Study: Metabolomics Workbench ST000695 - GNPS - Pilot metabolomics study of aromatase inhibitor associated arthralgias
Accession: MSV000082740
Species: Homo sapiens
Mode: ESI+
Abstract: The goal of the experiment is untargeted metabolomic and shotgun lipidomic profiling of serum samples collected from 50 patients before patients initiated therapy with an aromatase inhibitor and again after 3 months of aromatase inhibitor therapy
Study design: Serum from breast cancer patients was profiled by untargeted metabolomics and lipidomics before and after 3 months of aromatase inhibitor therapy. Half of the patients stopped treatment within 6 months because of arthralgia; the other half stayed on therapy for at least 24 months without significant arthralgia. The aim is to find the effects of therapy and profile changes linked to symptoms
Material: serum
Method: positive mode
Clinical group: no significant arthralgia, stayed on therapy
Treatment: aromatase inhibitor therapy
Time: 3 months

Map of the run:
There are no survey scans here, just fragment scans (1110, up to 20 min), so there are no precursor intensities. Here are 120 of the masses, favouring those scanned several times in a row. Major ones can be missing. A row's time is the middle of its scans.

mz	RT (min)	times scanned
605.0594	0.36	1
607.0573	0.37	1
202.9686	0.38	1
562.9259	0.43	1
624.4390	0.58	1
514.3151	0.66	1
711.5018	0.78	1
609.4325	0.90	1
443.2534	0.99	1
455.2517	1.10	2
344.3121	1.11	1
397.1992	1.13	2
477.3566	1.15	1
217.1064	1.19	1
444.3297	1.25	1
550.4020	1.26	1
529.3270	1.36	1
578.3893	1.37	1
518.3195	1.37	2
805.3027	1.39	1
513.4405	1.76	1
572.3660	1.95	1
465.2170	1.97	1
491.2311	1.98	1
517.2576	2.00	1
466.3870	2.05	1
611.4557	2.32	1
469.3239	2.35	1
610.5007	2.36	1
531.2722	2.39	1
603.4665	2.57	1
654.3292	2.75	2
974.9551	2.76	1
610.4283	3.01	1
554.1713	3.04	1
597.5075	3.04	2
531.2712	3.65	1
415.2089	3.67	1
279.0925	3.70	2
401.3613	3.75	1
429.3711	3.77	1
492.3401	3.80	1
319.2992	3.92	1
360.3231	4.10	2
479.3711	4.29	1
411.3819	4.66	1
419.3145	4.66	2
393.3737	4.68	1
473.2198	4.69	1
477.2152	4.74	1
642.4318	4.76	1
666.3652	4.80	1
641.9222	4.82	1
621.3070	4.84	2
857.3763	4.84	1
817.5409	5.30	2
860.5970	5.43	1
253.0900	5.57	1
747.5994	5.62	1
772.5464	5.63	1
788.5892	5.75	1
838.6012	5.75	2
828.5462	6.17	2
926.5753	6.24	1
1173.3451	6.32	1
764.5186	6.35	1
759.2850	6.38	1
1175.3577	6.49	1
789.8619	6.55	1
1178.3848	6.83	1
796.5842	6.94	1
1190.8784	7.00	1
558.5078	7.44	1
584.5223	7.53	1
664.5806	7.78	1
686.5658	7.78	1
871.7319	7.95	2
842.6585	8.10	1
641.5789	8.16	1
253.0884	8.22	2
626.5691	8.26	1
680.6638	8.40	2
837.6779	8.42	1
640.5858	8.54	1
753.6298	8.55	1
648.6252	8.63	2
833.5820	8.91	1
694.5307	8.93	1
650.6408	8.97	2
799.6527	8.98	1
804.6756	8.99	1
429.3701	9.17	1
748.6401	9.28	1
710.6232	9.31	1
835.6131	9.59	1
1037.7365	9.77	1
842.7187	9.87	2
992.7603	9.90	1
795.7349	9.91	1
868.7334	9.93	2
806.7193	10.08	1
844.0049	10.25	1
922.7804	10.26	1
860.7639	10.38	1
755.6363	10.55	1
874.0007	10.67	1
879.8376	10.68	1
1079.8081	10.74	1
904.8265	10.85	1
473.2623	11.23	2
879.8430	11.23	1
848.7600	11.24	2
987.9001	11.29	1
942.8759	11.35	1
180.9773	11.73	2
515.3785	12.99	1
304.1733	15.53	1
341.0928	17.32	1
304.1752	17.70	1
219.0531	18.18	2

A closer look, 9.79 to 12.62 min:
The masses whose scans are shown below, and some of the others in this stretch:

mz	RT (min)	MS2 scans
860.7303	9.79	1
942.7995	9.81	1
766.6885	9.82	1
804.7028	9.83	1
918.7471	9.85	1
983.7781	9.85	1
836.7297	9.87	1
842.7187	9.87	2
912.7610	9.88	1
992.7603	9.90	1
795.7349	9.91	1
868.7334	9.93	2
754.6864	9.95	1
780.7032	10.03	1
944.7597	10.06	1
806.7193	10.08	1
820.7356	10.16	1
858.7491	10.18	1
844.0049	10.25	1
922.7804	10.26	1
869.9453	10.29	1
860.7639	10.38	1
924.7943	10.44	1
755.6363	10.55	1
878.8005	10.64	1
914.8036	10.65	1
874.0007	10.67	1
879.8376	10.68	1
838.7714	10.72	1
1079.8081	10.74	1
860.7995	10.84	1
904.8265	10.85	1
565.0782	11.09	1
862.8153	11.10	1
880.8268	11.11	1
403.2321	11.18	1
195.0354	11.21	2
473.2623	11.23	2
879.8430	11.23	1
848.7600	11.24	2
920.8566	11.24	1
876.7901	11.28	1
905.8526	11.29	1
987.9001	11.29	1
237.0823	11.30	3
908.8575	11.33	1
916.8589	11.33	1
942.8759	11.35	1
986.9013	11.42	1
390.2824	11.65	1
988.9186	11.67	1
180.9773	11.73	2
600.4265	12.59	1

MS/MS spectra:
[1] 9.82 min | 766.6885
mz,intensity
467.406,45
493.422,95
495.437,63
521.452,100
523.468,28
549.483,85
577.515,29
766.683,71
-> [M+NH4]+ of TG 44:1, C47H88O6 (rule-based lipid annotation).

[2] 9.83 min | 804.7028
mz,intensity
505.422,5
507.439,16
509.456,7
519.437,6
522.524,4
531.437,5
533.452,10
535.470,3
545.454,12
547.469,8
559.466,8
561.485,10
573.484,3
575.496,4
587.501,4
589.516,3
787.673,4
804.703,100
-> The ion is C50H94NO6+. Estimated probability 0.98. Class: Glycerolipids.
Assigned peaks:
- 804.703: C50H94NO6+ precursor
- 589.516: C38H69O4+
- 587.501: C38H67O4+
- 573.484: C37H65O4+
- 561.485: C36H65O4+
- 547.469: C35H63O4+
- 545.454: C35H61O4+
- 535.470: C34H63O4+
- 522.524: C34H68NO2+
- 509.456: C32H61O4+
- 507.439: C32H59O4+

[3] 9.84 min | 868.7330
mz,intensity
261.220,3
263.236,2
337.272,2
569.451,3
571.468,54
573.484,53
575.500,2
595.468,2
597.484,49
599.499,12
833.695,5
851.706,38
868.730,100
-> Level 4: C55H98NO6+.
Assigned peaks:
- 868.730: C55H98NO6+ precursor
- 261.220: C18H29O+

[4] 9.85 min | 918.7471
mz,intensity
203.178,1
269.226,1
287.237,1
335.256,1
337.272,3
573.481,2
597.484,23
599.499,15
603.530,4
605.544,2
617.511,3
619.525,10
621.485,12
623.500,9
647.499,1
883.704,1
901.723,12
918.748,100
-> triacylglycerol; TG 56:9; C59H96O6; [M+NH4]+.
Assigned peaks:
- 918.748: C59H100NO6+ precursor
- 901.723: C59H97O6+ (NH3 lost)
- 623.500: C41H67O4+
- 621.485: C41H65O4+
- 617.511: C39H69O5+
- 337.272: C21H37O3+
- 287.237: C20H31O+
- 269.226: C20H29+

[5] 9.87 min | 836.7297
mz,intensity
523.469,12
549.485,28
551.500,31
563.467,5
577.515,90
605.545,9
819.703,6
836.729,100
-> Tentative composition C51H98NO7+. The call may need more than this one scan.

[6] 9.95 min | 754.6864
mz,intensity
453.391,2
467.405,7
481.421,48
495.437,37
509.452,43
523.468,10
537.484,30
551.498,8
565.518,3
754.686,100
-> triacylglycerol; TG 43:0; C46H88O6; [M+NH4]+. Sum composition; the individual chains are not resolved.
Assigned peaks:
- 754.686: C46H92NO6+ precursor
- 565.518: C36H69O4+

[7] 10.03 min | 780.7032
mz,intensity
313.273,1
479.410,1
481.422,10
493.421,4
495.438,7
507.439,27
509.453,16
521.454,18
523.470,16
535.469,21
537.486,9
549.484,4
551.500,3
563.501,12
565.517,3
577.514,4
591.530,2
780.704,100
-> triacylglycerol; TG 45:1; C48H90O6; [M+NH4]+.
Assigned peaks:
- 780.704: C48H94NO6+ precursor
- 565.517: C36H69O4+
- 563.501: C36H67O4+
- 551.500: C35H67O4+
- 537.486: C34H65O4+
- 535.469: C34H63O4+
- 523.470: C33H63O4+
- 521.454: C33H61O4+
- 507.439: C32H59O4+
- 495.438: C31H59O4+
- 479.410: C30H55O4+
- 313.273: C19H37O3+

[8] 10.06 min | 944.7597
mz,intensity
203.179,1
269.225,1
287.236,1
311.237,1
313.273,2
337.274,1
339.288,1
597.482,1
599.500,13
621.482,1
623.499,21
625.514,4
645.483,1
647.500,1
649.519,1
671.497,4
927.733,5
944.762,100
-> Tentative composition C59H103NNaO6+. This ion alone may not settle the call. Estimated probability 0.90.
Assigned peaks:
- 944.762: C59H103NNaO6+ precursor
- 671.497: C43H68NaO4+
- 645.483: C41H66NaO4+
- 625.514: C39H70NaO4+
- 623.499: C39H68NaO4+
- 599.500: C37H68NaO4+
- 597.482: C37H66NaO4+
- 313.273: C19H37O3+
- 203.179: C15H23+

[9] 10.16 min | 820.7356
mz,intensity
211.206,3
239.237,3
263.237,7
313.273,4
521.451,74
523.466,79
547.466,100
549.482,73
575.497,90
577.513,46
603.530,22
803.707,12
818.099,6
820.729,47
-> The ion is C51H98NO6+. This scan alone may not settle the call. Some main peaks are unassigned, so the spectrum may be mixed.

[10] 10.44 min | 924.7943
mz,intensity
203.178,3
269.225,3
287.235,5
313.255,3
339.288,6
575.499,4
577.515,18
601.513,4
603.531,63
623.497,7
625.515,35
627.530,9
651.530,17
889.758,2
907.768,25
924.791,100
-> Tentative composition C59H104NO6+. The selected precursor is its M+2 isotope peak.

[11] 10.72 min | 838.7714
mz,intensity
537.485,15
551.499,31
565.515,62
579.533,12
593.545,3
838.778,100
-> Tentative composition C52H102NO6+. The selected precursor is its M+2 isotope peak.

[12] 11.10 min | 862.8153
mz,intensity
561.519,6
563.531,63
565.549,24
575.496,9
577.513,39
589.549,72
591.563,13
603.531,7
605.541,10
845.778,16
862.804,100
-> Tentative composition C55H108NO5+. This ion alone may not settle the call.

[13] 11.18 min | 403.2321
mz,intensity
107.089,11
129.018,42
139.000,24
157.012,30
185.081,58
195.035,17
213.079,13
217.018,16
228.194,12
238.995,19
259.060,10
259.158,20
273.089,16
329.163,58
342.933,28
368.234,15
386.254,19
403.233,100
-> [M+Na]+ of C24H32N2O2; a weak lead is COc1ccc(N2CCN(c3c(C)c(C)c4c(c3C)CC(C)(C)O4)CC2)cc1 or something close to it. Estimated probability 0.59.
Assigned peaks:
- 403.233: C24H32N2NaO2+ precursor
- 329.163: C20H22N2NaO+ (C4H10O lost)
- 273.089: C17H14NaO2+
- 259.158: C16H21NO2+•
- 213.079: C13H11NO2+•
- 185.081: C10H12NNaO+•
- 129.018: C6H4NNaO+•
Ranked candidates for C24H32N2O2 [M+Na]+:
- COc1ccc(N2CCN(c3c(C)c(C)c4c(c3C)CC(C)(C)O4)CC2)cc1: 0.24
- other: 0.76

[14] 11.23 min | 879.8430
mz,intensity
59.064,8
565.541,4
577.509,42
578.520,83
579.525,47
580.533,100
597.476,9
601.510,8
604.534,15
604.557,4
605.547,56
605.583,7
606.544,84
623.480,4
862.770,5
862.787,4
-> Tentative composition C55H111N2O5+. This ion alone may not settle the call.

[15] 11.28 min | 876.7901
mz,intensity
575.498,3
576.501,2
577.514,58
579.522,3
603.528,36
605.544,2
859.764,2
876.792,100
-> The ion is C55H104NO6+. The selected precursor is its M+2 isotope peak.

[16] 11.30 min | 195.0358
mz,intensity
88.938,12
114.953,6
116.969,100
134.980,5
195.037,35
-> Likely inorganic or metal-containing ion. Estimated probability 0.80.

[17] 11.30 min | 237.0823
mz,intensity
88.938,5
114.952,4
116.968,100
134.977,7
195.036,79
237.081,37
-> Likely inorganic or metal-containing ion. Estimated probability 0.93.

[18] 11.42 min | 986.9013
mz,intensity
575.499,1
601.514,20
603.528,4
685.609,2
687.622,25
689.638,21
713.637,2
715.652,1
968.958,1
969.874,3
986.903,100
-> Tentative composition C63H118NO6+. The selected precursor is its M+2 isotope peak.

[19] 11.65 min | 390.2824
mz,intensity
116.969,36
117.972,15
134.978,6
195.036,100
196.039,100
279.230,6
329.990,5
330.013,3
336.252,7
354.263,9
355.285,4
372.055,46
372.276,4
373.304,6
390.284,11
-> Tentative composition C20H40NO6+. The call may need more than this one scan. Some main peaks are unassigned, so the spectrum may be mixed.

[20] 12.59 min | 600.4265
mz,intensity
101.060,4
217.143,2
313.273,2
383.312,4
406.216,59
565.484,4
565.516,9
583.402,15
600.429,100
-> Precursor loses NH3 to 583.402. By mass alone: 101.060 C5H9O2+.

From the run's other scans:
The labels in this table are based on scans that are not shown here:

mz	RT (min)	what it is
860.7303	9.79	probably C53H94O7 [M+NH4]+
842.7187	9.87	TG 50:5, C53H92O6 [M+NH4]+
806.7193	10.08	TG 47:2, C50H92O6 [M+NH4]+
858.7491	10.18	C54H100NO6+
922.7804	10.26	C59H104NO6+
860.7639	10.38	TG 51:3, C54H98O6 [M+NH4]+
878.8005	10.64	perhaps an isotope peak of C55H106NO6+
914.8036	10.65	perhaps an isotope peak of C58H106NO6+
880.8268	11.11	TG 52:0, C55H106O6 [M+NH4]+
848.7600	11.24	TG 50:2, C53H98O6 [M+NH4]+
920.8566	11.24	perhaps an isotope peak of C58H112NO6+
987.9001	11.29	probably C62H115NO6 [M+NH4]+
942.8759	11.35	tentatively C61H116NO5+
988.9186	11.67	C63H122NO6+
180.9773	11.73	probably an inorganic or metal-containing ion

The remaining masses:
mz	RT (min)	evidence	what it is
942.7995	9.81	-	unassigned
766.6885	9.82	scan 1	TG 44:1, C47H88O6 [M+NH4]+
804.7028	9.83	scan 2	C50H94NO6+
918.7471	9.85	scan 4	TG 56:9, C59H96O6 [M+NH4]+
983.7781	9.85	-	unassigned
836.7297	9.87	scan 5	tentatively C51H98NO7+
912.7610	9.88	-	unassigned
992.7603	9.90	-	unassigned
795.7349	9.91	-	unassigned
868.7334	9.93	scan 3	C55H98NO6+
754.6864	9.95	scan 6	TG 43:0, C46H88O6 [M+NH4]+
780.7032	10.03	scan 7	TG 45:1, C48H90O6 [M+NH4]+
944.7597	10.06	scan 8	tentatively C59H103NNaO6+
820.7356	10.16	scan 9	probably C51H98NO6+ (the spectrum may be mixed)
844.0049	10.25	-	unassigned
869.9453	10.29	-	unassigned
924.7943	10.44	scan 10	perhaps an isotope peak of C59H104NO6+
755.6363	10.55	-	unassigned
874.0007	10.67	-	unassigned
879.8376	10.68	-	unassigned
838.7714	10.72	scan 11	perhaps an isotope peak of C52H102NO6+
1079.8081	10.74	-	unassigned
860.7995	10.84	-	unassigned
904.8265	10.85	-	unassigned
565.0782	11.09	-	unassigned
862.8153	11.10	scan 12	tentatively C55H108NO5+
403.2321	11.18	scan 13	tentatively COc1ccc(N2CCN(c3c(C)c(C)c4c(c3C)CC(C)(C)O4)CC2)cc1 or an isomer, C24H32N2O2 [M+Na]+
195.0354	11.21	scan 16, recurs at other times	probably an inorganic or metal-containing ion (perhaps background, or a peak's tail)
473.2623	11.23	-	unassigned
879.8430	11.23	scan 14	tentatively C55H111N2O5+
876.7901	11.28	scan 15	perhaps an isotope peak of C55H104NO6+
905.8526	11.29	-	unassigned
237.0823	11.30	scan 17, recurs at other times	probably an inorganic or metal-containing ion (perhaps background, or a peak's tail)
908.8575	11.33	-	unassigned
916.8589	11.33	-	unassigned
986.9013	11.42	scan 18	perhaps an isotope peak of C63H118NO6+
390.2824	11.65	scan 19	tentatively C20H40NO6+ (the spectrum may be mixed)
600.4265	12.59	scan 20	unassigned